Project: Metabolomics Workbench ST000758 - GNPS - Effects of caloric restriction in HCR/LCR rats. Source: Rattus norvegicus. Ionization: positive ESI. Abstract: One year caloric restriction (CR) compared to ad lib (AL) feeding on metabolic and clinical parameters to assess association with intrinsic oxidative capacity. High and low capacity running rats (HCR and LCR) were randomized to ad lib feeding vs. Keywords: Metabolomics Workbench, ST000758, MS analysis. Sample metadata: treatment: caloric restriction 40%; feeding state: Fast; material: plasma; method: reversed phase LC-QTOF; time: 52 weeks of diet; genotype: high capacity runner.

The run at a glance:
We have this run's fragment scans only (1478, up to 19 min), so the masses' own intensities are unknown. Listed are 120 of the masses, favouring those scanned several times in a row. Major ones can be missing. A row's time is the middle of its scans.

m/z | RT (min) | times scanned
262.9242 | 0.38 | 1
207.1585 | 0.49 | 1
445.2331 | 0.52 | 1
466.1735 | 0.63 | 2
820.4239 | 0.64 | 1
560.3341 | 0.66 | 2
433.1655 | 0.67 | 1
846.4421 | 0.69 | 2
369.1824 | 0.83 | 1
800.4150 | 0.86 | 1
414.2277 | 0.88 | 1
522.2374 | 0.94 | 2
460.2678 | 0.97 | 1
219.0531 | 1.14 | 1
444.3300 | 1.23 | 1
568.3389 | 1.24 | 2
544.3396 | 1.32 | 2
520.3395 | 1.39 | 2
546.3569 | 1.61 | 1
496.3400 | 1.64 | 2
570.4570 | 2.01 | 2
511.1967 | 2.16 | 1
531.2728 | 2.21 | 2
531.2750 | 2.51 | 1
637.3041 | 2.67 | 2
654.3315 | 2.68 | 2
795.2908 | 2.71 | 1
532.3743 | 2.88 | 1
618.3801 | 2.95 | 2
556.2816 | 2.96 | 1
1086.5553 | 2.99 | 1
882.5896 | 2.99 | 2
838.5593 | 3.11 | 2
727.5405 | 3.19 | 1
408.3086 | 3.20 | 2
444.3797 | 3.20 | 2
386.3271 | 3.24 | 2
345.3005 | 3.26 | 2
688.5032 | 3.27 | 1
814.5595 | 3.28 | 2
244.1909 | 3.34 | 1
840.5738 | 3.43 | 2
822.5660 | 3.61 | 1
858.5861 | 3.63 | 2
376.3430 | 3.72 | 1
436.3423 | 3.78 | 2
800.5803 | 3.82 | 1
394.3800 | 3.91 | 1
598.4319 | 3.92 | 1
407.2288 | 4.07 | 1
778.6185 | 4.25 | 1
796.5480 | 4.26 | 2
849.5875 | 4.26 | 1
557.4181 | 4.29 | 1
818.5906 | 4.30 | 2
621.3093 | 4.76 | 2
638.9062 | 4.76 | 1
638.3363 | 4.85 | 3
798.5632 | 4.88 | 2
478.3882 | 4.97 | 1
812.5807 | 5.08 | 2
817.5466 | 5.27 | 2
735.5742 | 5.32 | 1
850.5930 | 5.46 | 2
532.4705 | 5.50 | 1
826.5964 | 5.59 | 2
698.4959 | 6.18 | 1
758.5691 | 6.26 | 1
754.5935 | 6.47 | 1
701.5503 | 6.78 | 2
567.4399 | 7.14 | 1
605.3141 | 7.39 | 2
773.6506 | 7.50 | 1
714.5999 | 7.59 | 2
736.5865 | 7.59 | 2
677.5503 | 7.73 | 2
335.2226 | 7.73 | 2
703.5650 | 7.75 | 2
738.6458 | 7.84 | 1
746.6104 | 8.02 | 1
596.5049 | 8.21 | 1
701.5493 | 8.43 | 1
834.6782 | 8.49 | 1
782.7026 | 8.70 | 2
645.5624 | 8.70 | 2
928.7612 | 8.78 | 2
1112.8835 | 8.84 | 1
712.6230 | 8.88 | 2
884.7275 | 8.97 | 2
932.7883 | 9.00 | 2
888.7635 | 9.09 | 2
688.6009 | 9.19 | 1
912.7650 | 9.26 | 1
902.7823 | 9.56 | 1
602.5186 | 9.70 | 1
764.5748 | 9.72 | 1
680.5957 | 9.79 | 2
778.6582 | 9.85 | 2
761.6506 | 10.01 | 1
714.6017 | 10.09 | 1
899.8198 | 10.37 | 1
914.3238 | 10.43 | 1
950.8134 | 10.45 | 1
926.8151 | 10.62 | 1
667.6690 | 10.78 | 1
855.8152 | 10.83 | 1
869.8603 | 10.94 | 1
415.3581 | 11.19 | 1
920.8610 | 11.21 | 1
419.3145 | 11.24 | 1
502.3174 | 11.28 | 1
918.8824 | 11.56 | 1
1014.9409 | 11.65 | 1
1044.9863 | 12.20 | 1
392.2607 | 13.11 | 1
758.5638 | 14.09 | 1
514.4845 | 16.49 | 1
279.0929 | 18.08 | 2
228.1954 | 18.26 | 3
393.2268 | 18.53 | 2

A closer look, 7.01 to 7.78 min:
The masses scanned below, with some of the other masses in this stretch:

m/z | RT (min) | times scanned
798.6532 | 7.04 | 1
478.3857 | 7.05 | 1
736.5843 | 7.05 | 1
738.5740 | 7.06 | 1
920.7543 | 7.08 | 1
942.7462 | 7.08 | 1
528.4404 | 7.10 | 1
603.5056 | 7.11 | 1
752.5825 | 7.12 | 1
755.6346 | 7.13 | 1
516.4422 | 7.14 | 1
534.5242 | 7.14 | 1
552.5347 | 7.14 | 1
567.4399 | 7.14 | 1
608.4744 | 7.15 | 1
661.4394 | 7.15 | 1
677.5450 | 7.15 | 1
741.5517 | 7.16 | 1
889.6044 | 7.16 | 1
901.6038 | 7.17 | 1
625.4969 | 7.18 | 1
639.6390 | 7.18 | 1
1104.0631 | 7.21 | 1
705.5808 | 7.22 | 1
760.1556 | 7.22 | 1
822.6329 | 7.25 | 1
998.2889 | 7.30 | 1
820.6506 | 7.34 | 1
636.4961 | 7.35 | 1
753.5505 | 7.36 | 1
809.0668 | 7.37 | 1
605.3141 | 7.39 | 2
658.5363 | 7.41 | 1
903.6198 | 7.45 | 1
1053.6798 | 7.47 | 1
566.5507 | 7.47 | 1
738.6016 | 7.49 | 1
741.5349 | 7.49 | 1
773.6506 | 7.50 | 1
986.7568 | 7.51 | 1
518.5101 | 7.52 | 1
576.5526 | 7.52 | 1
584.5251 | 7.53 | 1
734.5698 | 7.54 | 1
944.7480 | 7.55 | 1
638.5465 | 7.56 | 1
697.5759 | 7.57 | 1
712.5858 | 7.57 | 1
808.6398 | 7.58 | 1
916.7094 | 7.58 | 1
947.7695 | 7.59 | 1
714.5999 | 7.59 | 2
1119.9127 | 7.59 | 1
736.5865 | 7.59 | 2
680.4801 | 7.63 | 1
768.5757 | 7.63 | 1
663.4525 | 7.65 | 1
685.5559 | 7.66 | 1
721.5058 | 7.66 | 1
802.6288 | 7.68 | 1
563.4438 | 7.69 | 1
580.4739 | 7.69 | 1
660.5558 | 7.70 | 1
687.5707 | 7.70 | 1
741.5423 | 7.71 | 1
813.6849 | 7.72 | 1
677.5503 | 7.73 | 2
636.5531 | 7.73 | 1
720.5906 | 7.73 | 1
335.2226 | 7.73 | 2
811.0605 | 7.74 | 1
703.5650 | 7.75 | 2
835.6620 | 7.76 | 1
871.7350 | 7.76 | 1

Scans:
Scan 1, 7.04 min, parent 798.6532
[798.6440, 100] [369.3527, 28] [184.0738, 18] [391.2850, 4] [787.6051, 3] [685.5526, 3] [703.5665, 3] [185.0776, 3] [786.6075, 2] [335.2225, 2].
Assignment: Tentatively the lipid SM 41:3;O2 (C46H89N2O6P, [M+H]+). What was isolated is the M+1 isotope of that ion.

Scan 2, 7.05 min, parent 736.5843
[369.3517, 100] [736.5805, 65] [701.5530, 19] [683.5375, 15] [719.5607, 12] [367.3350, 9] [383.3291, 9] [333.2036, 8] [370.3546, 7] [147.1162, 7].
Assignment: Mass differences fit NH3 to 719.5607, H2O + NH3 to 701.5530. Formula candidates: C42H78N3O7+, score 0.44.

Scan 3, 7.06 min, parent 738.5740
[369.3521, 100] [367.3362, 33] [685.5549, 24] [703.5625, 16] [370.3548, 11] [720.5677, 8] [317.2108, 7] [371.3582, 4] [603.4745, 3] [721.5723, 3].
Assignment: Ion formula probably C47H77O6+. What was isolated is the M+1 isotope of that ion.

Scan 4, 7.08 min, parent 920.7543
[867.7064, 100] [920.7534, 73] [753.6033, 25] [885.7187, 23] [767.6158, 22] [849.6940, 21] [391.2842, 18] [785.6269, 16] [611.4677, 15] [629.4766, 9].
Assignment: Ion formula probably C55H102NO9+.
Peaks: 391.2842 = C24H39O4+ | 849.6940 = C55H93O6+ | 867.7064 = C55H95O7+ | 885.7187 = C55H97O8+ | 920.7534 = precursor

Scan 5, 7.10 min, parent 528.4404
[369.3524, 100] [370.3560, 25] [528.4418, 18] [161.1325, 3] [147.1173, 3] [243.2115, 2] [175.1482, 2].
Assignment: Ion formula probably C34H58NO3+.
Peaks: 369.3524 = C27H45+ | 528.4418 = precursor

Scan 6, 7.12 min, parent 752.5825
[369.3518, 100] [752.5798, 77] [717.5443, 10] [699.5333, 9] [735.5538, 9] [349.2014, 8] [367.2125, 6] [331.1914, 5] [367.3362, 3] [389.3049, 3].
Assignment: C47H78NO6+; most likely C47H74O6 as [M+NH4]+. No structure assigned. Likely class: Steroids and steroid derivatives.
Peaks: 331.1914 = C20H27O4+ | 349.2014 = C20H29O5+ | 367.2125 = C20H31O6+ | 369.3518 = C27H45+ | 699.5333 = C47H71O4+ | 717.5443 = C47H73O5+ | 735.5538 = C47H75O6+ | 752.5798 = precursor

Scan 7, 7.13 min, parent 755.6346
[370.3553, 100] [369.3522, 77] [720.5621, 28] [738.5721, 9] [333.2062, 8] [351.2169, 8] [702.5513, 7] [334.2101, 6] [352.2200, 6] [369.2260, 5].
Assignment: Ion formula probably C47H83N2O5+. Another ion of the same compound would help confirm this.
Peaks: 333.2062 = C20H29O4+ | 351.2169 = C20H31O5+ | 369.3522 = C27H45+

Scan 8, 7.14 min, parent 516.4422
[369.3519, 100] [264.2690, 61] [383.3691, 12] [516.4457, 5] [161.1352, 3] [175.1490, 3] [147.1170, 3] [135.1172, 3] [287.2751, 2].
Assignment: Level 4: C33H58NO3+.
Peaks: 264.2690 = C18H34N+ | 369.3519 = C27H45+ | 383.3691 = C28H47+ | 516.4457 = precursor

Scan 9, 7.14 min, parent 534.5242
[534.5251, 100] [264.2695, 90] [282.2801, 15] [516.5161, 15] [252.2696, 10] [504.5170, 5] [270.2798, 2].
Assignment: The ion is C35H68NO2+. Likely class: Sphingolipids.
Peaks: 252.2696 = C17H34N+ | 264.2695 = C18H34N+ | 282.2801 = C18H36NO+ | 504.5170 = C34H66NO+ | 516.5161 = C35H66NO+ | 534.5251 = precursor

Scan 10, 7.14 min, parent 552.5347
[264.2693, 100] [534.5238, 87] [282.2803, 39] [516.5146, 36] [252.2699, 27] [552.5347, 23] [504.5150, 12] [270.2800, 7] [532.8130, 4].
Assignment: Level 3: Cer 18:1;O2/17:0 | C35H69NO3 | [M+H]+. Double-bond positions are not determined.
Peaks: 252.2699 = C17H34N+ | 264.2693 = C18H34N+ | 270.2800 = C17H36NO+ | 282.2803 = C18H36NO+ | 504.5150 = C34H66NO+ | 516.5146 = C35H66NO+ | 534.5238 = C35H68NO2+ | 552.5347 = precursor

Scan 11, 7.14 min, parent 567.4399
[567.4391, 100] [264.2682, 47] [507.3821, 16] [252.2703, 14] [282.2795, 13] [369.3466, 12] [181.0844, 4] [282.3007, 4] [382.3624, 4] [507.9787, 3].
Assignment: Ion formula probably C35H60NaO4+. Another ion of the same compound would help confirm this.

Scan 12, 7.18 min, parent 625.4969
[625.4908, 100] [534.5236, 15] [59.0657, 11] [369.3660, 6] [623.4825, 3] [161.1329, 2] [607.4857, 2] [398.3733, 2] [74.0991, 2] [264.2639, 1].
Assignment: Mass differences fit H2O to 607.4857. Low-mass fragments fit 161.1329 C12H17+.

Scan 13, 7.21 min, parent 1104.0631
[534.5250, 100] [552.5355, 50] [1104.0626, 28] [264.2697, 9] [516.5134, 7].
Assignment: Comes out with scan 10, and together they fit one molecule, C35H69NO3, as [M+H]+ there and [2M+H]+ here. The ion is then C70H139N2O6+.

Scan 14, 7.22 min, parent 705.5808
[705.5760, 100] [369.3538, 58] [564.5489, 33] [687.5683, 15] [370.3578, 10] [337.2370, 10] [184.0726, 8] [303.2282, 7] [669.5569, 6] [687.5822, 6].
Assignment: Formula candidates: C42H77N2O6+, score 0.09.

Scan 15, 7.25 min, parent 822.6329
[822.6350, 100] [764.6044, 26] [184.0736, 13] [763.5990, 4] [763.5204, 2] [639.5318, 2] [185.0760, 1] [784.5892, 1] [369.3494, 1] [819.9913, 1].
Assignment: Likely the lipid PC O-40:5 (C48H88NO7P, [M+H]+).
Peaks: 184.0736 = C5H15NO4P+ | 763.5990 = C46H84O6P+ | 764.6044 = C46H85O6P+• | 822.6350 = precursor

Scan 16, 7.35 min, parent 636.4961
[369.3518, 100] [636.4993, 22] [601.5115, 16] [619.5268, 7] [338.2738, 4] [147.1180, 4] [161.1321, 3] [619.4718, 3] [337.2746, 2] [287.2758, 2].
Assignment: Tentatively CCC1CC(C)OC(c2ccc(C(=O)OC3CCC4(C)C(=CCC5C4CCC4(C)C(C(C)CCCC(C)C)CCC54)C3)cc2)O1 or a related isomer (C41H62O4, [M+NH4]+). Likely class: Steroids and steroid derivatives.
Peaks: 369.3518 = C27H45+ | 636.4993 = precursor
Chance of each structure for C41H62O4 [M+NH4]+: CCC1CC(C)OC(c2ccc(C(=O)OC3CCC4(C)C(=CCC5C4CCC4(C)C(C(C)CCCC(C)C)CCC54)C3)cc2)O1: 11% | not listed: 89%

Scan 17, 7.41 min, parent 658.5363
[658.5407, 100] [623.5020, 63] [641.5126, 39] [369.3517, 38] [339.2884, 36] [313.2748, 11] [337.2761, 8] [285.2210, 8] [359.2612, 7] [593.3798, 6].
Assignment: Ion formula probably C41H72NO5+.
Peaks: 285.2210 = C20H29O+ | 313.2748 = C19H37O3+ | 337.2761 = C21H37O3+ | 339.2884 = C21H39O3+ | 369.3517 = C27H45+ | 623.5020 = C41H67O4+ | 641.5126 = C41H69O5+ | 658.5407 = precursor

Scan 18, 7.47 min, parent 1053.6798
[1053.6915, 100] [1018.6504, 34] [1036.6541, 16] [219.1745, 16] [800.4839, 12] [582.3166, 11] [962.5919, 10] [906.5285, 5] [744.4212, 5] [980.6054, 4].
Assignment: Mass differences fit NH3 to 1036.6541, H2O + NH3 to 1018.6504.

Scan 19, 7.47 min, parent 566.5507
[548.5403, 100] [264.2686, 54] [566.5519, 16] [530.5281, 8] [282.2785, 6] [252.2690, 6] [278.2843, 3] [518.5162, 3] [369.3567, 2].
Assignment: [M+H]+ of Cer 18:1;O2/18:0, C36H71NO3 (rule-based lipid annotation).
Peaks: 252.2690 = C17H34N+ | 264.2686 = C18H34N+ | 282.2785 = C18H36NO+ | 530.5281 = C36H68NO+ | 548.5403 = C36H70NO2+ | 566.5519 = precursor

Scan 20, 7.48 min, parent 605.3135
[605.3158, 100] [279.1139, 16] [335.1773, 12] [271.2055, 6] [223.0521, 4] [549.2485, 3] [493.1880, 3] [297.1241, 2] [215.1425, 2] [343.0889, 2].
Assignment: Formula C33H50O6P2, ion [M+H]+. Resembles Bis (2,4-di-tert-butylphenyl) pentaerythritol diphosphite (CC(C)(C)c1ccc(OP2OCC3(COP(Oc4ccc(C(C)(C)C)cc4C(C)(C)C)OC3)CO2)c(C(C)(C)C)c1) but not peak for peak; possibly an isomer.
Peaks: 215.1425 = C15H19O+ | 223.0521 = C11H12O3P+ | 271.2055 = C19H27O+ | 605.3158 = precursor

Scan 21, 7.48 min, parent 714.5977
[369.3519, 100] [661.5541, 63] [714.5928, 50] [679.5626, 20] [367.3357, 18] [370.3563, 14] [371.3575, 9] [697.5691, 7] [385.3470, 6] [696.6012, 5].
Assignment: Mass differences fit H2O + NH3 to 679.5626. Formula candidates: C40H80N3O7+, score 0.70. If right, neutral C40H76N2O7, [M+NH4]+. If C40H80N3O7+: assigned product ions: 679.5626 C40H75N2O6+, 661.5541 C40H73N2O5+, 385.3470 C27H45O+, 369.3519 C27H45+, 367.3357 C27H43+.

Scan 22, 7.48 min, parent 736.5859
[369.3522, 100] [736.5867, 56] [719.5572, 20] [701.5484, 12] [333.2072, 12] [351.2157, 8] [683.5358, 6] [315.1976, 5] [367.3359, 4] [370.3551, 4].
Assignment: C47H78NO5+; most likely C47H74O5 as [M+NH4]+. No structure assigned. Likely class: Steroids and steroid derivatives.
Peaks: 315.1976 = C20H27O3+ | 333.2072 = C20H29O4+ | 351.2157 = C20H31O5+ | 369.3522 = C27H45+ | 701.5484 = C47H73O4+ | 736.5867 = precursor

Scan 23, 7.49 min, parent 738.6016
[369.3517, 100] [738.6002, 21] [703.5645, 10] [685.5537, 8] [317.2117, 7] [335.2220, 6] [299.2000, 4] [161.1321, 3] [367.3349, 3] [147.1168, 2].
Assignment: Tentatively CCCCCC(O)C=CC1C(O)CC(=O)C1CC=CCCCC(=O)OC1CCC2(C)C(=CCC3C2CCC2(C)C(C(C)CCCC(C)C)CCC32)C1 or a related isomer (C47H76O5, [M+NH4]+). Likely class: Steroids and steroid derivatives.
Peaks: 317.2117 = C20H29O3+ | 335.2220 = C20H31O4+ | 369.3517 = C27H45+ | 685.5537 = C47H73O3+ | 703.5645 = C47H75O4+ | 738.6002 = precursor
Chance of each structure for C47H76O5 [M+NH4]+: CCCCCC(O)C=CC1C(O)CC(=O)C1CC=CCCCC(=O)OC1CCC2(C)C(=CCC3C2CCC2(C)C(C(C)CCCC(C)C)CCC32)C1: 30% | not listed: 70%

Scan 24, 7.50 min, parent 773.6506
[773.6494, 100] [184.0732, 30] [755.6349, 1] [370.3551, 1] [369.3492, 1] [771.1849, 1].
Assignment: sphingomyelin; SM 39:1;O2; C44H89N2O6P; [M+H]+.
Peaks: 184.0732 = C5H15NO4P+ | 773.6494 = precursor

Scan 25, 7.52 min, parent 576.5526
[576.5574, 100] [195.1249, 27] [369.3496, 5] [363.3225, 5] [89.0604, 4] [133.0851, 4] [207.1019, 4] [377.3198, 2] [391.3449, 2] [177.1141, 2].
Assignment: C34H74NO5+; most likely C34H70O5 as [M+NH4]+. No structure assigned.

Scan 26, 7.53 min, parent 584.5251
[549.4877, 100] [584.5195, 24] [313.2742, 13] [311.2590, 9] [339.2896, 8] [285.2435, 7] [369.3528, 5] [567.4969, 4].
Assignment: C35H70NO5+; most likely C35H66O5 as [M+NH4]+. No structure assigned. Likely class: Glycerolipids.
Peaks: 285.2435 = C17H33O3+ | 311.2590 = C19H35O3+ | 313.2742 = C19H37O3+ | 339.2896 = C21H39O3+ | 549.4877 = C35H65O4+ | 567.4969 = C35H67O5+ | 584.5195 = precursor

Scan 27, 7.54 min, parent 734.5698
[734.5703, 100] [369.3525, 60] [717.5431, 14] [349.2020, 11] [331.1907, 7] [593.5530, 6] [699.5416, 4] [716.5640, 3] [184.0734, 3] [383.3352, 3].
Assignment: Mass differences fit NH3 to 717.5431.

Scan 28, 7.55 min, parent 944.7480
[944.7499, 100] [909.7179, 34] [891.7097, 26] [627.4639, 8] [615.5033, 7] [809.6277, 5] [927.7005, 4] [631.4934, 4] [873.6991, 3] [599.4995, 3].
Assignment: Ion formula probably C57H102NO9+.
Peaks: 615.5033 = C39H67O5+ | 627.4639 = C39H63O6+ | 631.4934 = C39H67O6+ | 873.6991 = C57H93O6+ | 891.7097 = C57H95O7+ | 909.7179 = C57H97O8+ | 944.7499 = precursor

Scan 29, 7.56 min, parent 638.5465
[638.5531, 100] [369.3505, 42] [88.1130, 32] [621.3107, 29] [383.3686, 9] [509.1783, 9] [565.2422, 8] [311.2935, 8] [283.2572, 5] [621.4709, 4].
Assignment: The ion is C42H72NO3+.
Peaks: 311.2935 = C20H39O2+ | 369.3505 = C27H45+ | 383.3686 = C28H47+ | 638.5531 = precursor

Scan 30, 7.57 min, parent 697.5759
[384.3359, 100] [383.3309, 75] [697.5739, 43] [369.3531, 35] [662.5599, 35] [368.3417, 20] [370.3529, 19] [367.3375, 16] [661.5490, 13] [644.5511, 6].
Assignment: Formula candidates: C40H77N2O7+, score 0.29.

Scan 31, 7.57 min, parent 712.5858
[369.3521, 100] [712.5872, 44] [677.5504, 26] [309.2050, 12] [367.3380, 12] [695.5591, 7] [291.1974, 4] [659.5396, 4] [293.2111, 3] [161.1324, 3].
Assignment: C45H78NO5+; most likely C45H74O5 as [M+NH4]+. No structure assigned. Likely class: Steroids and steroid derivatives.
Peaks: 291.1974 = C18H27O3+ | 309.2050 = C18H29O4+ | 367.3380 = C27H43+ | 369.3521 = C27H45+ | 677.5504 = C45H73O4+ | 695.5591 = C45H75O5+ | 712.5872 = precursor
Chance of each structure for C45H74O5 [M+NH4]+: CCCCCC(O)C=CC1C(O)CC(O)C1CC=CCC(=O)OC1CCC2(C)C(=CCC3C2CCC2(C)C(C(C)CCCC(C)C)CCC32)C1: 26% | not listed: 74%

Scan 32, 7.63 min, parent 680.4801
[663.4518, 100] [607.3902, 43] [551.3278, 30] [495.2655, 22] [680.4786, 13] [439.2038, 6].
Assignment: [M+NH4]+ of C42H63O4P; probably Tris(2,4-di-tert-butylphenyl)phosphate, CC(C)(C)c1ccc(OP(=O)(Oc2ccc(C(C)(C)C)cc2C(C)(C)C)Oc2ccc(C(C)(C)C)cc2C(C)(C)C)c(C(C)(C)C)c1 or a near isomer. Likely class: Organic phosphoric acids and derivatives.
Peaks: 439.2038 = C26H32O4P+ | 495.2655 = C30H40O4P+ | 551.3278 = C34H48O4P+ | 607.3902 = C38H56O4P+ | 663.4518 = C42H64O4P+ | 680.4786 = precursor
Chance of each structure for C42H63O4P [M+NH4]+: Tris(2,4-di-tert-butylphenyl)phosphate, CC(C)(C)c1ccc(OP(=O)(Oc2ccc(C(C)(C)C)cc2C(C)(C)C)Oc2ccc(C(C)(C)C)cc2C(C)(C)C)c(C(C)(C)C)c1: 36% | tris(3,5-ditert-butylphenyl) phosphate, CC(C)(C)c1cc(OP(=O)(Oc2cc(C(C)(C)C)cc(C(C)(C)C)c2)Oc2cc(C(C)(C)C)cc(C(C)(C)C)c2)cc(C(C)(C)C)c1: 4% | not listed: 60%

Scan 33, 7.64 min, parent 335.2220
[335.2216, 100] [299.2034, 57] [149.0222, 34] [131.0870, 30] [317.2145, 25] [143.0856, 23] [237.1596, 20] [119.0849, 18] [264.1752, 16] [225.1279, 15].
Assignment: C20H31O4+; most likely C20H30O4 as [M+H]+. No structure assigned.

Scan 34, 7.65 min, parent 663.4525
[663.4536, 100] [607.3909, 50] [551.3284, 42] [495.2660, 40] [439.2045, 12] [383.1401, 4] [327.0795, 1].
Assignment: Comes out with scan 32, and together they fit one molecule, C42H63O4P, as [M+NH4]+ there and [M+H]+ here. Level 2: Tris(2,4-di-tert-butylphenyl)phosphate | C42H63O4P | [M+H]+ | CC(C)(C)c1ccc(OP(=O)(Oc2ccc(C(C)(C)C)cc2C(C)(C)C)Oc2ccc(C(C)(C)C)cc2C(C)(C)C)c(C(C)(C)C)c1. Compound class: Organic acids and derivatives / Organic phosphoric acids and derivatives.
Peaks: 383.1401 = C22H24O4P+ | 439.2045 = C26H32O4P+ | 495.2660 = C30H40O4P+ | 551.3284 = C34H48O4P+ | 607.3909 = C38H56O4P+ | 663.4536 = precursor

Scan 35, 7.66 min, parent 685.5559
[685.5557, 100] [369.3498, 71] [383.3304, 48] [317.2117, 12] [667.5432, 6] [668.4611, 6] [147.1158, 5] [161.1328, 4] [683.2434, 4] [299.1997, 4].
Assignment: Ion formula probably C47H73O3+. Another ion of the same compound would help confirm this.

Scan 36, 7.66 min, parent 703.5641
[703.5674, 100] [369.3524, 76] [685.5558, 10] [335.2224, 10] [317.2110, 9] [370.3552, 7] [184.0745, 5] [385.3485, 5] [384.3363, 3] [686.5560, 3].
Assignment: The ion is C47H75O4+.
Peaks: 317.2110 = C20H29O3+ | 335.2224 = C20H31O4+ | 369.3524 = C27H45+ | 385.3485 = C27H45O+ | 685.5558 = C47H73O3+ | 703.5674 = precursor

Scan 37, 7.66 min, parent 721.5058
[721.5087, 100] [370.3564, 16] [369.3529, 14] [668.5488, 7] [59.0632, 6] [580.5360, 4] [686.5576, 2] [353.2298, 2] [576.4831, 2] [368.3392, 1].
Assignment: Ion formula probably C44H70N2O4P+. Another ion of the same compound would help confirm this.

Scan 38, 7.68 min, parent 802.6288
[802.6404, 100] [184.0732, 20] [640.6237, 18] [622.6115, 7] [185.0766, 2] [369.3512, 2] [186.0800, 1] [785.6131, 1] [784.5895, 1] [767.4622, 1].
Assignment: Fragments are those of a phosphatidylcholine. Mass fits PC 37:1, C45H88NO8P, as [M+H]+. Only the total of carbons and double bonds is known.
Peaks: 184.0732 = C5H15NO4P+ | 369.3512 = C27H45+ | 622.6115 = C40H80NO3+ | 640.6237 = C40H82NO4+ | 785.6131 = C45H86O8P+ | 802.6404 = precursor

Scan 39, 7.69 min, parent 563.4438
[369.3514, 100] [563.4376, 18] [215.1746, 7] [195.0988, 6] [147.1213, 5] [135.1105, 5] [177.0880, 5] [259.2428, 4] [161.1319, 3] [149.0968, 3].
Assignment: The ion is C38H59O3+. Another ion of the same compound would help confirm this.
Peaks: 259.2428 = C19H31+ | 369.3514 = C27H45+

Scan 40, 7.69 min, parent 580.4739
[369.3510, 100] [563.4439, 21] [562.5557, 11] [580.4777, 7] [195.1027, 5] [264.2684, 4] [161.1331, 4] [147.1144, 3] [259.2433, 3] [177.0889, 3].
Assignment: Tentatively CCCCOc1ccc(C(=O)OC2CCC3(C)C(=CCC4C3CCC3(C)C(C(C)CCCC(C)C)CCC43)C2)cc1 or a related isomer (C38H58O3, [M+NH4]+). Likely class: Steroids and steroid derivatives.
Peaks: 195.1027 = C11H15O3+ | 369.3510 = C27H45+ | 563.4439 = C38H59O3+ | 580.4777 = precursor
Chance of each structure for C38H58O3 [M+NH4]+: CCCCOc1ccc(C(=O)OC2CCC3(C)C(=CCC4C3CCC3(C)C(C(C)CCCC(C)C)CCC43)C2)cc1: 38% | CC(C)CCCC(C)C1CCC2C3CC=C4CC(OC(=O)c5ccccc5CCCCO)CCC4(C)C3CCC12C: 7% | not listed: 55%

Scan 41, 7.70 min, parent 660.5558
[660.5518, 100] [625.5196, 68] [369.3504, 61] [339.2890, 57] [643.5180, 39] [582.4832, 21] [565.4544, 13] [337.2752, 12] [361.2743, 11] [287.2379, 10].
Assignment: Precursor ion composition C41H74NO5+; no structure assigned.
Peaks: 287.2379 = C20H31O+ | 337.2752 = C21H37O3+ | 339.2890 = C21H39O3+ | 361.2743 = C23H37O3+ | 369.3504 = C27H45+ | 625.5196 = C41H69O4+ | 660.5518 = precursor

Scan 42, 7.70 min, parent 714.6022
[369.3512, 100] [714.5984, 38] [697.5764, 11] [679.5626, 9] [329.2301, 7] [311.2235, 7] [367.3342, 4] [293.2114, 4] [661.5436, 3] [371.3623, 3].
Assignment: Tentatively the lipid CE 18:2;O3 (C45H76O5, [M+NH4]+).
Peaks: 311.2235 = C18H31O4+ | 367.3342 = C27H43+ | 369.3512 = C27H45+ | 697.5764 = C45H77O5+ | 714.5984 = precursor

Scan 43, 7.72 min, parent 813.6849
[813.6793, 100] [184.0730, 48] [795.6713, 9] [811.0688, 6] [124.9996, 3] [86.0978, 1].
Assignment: Lipid: SM 42:2;O2 (C47H93N2O6P, [M+H]+).
Peaks: 184.0730 = C5H15NO4P+ | 795.6713 = C47H92N2O5P+ | 813.6793 = precursor

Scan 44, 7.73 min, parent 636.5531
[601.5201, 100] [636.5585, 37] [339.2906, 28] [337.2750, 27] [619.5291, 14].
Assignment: Lipid: DG 18:1_18:2 (C39H70O5, [M+NH4]+).
Peaks: 337.2750 = C21H37O3+ | 339.2906 = C21H39O3+ | 601.5201 = C39H69O4+ | 619.5291 = C39H71O5+ | 636.5585 = precursor

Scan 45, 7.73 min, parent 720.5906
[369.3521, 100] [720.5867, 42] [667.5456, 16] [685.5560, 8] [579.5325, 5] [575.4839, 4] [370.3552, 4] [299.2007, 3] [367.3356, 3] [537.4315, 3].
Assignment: [M+NH4]+ of C47H74O4; best candidate, uncertain: CCCCCC(O)C=CC1C(=O)C=CC1CC=CCCCC(=O)OC1CCC2(C)C(=CCC3C2CCC2(C)C(C(C)CCCC(C)C)CCC32)C1. Likely class: Steroids and steroid derivatives.
Peaks: 369.3521 = C27H45+ | 575.4839 = C40H63O2+ | 579.5325 = C37H71O4+ | 667.5456 = C47H71O2+ | 685.5560 = C47H73O3+ | 720.5867 = precursor
Chance of each structure for C47H74O4 [M+NH4]+: CCCCCC(O)C=CC1C(=O)C=CC1CC=CCCCC(=O)OC1CCC2(C)C(=CCC3C2CCC2(C)C(C(C)CCCC(C)C)CCC32)C1: 63% | not listed: 37%

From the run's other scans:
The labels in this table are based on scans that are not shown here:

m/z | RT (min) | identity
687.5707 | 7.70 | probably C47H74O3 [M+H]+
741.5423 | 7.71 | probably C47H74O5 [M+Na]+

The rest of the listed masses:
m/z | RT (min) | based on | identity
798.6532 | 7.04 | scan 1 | perhaps an isotope peak of C46H90N2O6P+
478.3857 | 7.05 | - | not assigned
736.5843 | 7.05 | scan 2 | not assigned
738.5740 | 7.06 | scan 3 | perhaps an isotope peak of C47H77O6+
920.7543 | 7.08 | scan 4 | tentatively C55H102NO9+
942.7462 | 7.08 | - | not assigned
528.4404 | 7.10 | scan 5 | tentatively C34H58NO3+
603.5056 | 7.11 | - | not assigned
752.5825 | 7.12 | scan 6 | probably C47H74O6 [M+NH4]+
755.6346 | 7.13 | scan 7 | tentatively C47H83N2O5+
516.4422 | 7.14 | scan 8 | C33H58NO3+
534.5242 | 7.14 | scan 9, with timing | probably [M+H-H2O]+ of the molecule that gives 552.5347 (Cer 18:1;O2/17:0)
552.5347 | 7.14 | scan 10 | Cer 18:1;O2/17:0, C35H69NO3 [M+H]+
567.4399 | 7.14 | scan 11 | tentatively C35H60NaO4+
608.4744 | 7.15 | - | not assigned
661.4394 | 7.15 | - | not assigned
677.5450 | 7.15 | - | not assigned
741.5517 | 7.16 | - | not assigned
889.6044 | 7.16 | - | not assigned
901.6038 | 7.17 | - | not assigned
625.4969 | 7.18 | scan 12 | not assigned
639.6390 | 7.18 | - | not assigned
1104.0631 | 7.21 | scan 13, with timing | probably [2M+H]+ of the molecule that gives 552.5347 (Cer 18:1;O2/17:0)
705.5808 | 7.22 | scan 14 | not assigned
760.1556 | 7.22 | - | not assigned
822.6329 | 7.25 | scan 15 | likely PC O-40:5, C48H88NO7P [M+H]+
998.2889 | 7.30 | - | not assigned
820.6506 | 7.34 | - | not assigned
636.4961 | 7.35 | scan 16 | tentatively CCC1CC(C)OC(c2ccc(C(=O)OC3CCC4(C)C(=CCC5C4CCC4(C)C(C(C)CCCC(C)C)CCC54)C3)cc2)O1 or an isomer, C41H62O4 [M+NH4]+
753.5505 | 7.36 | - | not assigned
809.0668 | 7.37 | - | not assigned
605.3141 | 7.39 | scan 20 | tentatively Bis (2,4-di-tert-butylphenyl) pentaerythritol diphosphite or an isomer, C33H50O6P2 [M+H]+, usually a lab contaminant
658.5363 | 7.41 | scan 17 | tentatively C41H72NO5+
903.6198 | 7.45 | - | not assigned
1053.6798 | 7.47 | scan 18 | not assigned
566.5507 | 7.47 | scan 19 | Cer 18:1;O2/18:0, C36H71NO3 [M+H]+
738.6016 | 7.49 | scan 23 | tentatively CCCCCC(O)C=CC1C(O)CC(=O)C1CC=CCCCC(=O)OC1CCC2(C)C(=CCC3C2CCC2(C)C(C(C)CCCC(C)C)CCC32)C1 or an isomer, C47H76O5 [M+NH4]+
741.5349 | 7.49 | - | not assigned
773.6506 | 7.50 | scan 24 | SM 39:1;O2, C44H89N2O6P [M+H]+
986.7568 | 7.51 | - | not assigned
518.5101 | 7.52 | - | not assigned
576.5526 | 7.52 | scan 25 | probably C34H70O5 [M+NH4]+
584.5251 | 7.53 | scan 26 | probably C35H66O5 [M+NH4]+
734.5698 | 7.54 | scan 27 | not assigned
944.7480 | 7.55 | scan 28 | tentatively C57H102NO9+
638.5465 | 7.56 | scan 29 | C42H72NO3+
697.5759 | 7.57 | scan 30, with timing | probably [M+H]+ of the molecule that gives 714.5999 (tentatively CE 18:2;O3)
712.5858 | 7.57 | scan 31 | probably C45H74O5 [M+NH4]+
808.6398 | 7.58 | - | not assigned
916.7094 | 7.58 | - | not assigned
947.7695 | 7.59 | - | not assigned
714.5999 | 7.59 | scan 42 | tentatively CE 18:2;O3, C45H76O5 [M+NH4]+
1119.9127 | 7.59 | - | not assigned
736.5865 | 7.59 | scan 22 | probably C47H74O5 [M+NH4]+
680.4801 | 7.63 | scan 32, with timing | probably [M+NH4]+ of the molecule that gives 663.4525 (putatively Tris(2,4-di-tert-butylphenyl)phosphate), usually a lab contaminant
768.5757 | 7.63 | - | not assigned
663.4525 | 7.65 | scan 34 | putatively Tris(2,4-di-tert-butylphenyl)phosphate, C42H63O4P [M+H]+, usually a lab contaminant
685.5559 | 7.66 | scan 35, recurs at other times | tentatively C47H73O3+ (perhaps background, or a peak's tail)
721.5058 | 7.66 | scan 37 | tentatively C44H70N2O4P+
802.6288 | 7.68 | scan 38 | PC 37:1, C45H88NO8P [M+H]+
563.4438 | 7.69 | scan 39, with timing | probably [M+H]+ of the molecule that gives 580.4739 (C38H58O3)
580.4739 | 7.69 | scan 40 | tentatively CCCCOc1ccc(C(=O)OC2CCC3(C)C(=CCC4C3CCC3(C)C(C(C)CCCC(C)C)CCC43)C2)cc1 or an isomer, C38H58O3 [M+NH4]+
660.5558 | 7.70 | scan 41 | C41H74NO5+
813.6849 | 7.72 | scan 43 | SM 42:2;O2, C47H93N2O6P [M+H]+
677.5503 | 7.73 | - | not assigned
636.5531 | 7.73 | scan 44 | DG 18:1_18:2, C39H70O5 [M+NH4]+
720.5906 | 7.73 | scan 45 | tentatively CCCCCC(O)C=CC1C(=O)C=CC1CC=CCCCC(=O)OC1CCC2(C)C(=CCC3C2CCC2(C)C(C(C)CCCC(C)C)CCC32)C1, C47H74O4 [M+NH4]+
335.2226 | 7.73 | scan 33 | probably C20H30O4 [M+H]+
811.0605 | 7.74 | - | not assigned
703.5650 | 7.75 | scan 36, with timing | probably [M+H]+ of the molecule that gives 720.5906 (C47H74O4)
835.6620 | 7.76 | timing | probably [M+Na]+ of the molecule that gives 813.6849 (SM 42:2;O2)
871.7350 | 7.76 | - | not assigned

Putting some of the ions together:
- At 7.14 min, 3 masses probably come from one molecule, Cer 18:1;O2/17:0 (C35H69NO3): 552.5347 [M+H]+, 534.5242 [M+H-H2O]+ and 1104.0631 [2M+H]+.
- At 7.59 min, 2 masses probably come from one molecule, tentatively CE 18:2;O3 (C45H76O5): 714.5999 [M+NH4]+ and 697.5759 [M+H]+.
- At 7.65 min, 2 masses probably come from one molecule, putatively Tris(2,4-di-tert-butylphenyl)phosphate (C42H63O4P), usually a lab contaminant: 663.4525 [M+H]+ and 680.4801 [M+NH4]+.
- At 7.69 min, 2 masses probably come from one molecule, tentatively CCCCOc1ccc(C(=O)OC2CCC3(C)C(=CCC4C3CCC3(C)C(C(C)CCCC(C)C)CCC43)C2)cc1 or an isomer (C38H58O3): 580.4739 [M+NH4]+ and 563.4438 [M+H]+.
- At 7.72 min, 2 masses probably come from one molecule, SM 42:2;O2 (C47H93N2O6P): 813.6849 [M+H]+ and 835.6620 [M+Na]+.
- At 7.73 min, 2 masses probably come from one molecule, tentatively CCCCCC(O)C=CC1C(=O)C=CC1CC=CCCCC(=O)OC1CCC2(C)C(=CCC3C2CCC2(C)C(C(C)CCCC(C)C)CCC32)C1 (C47H74O4): 720.5906 [M+NH4]+ and 703.5650 [M+H]+.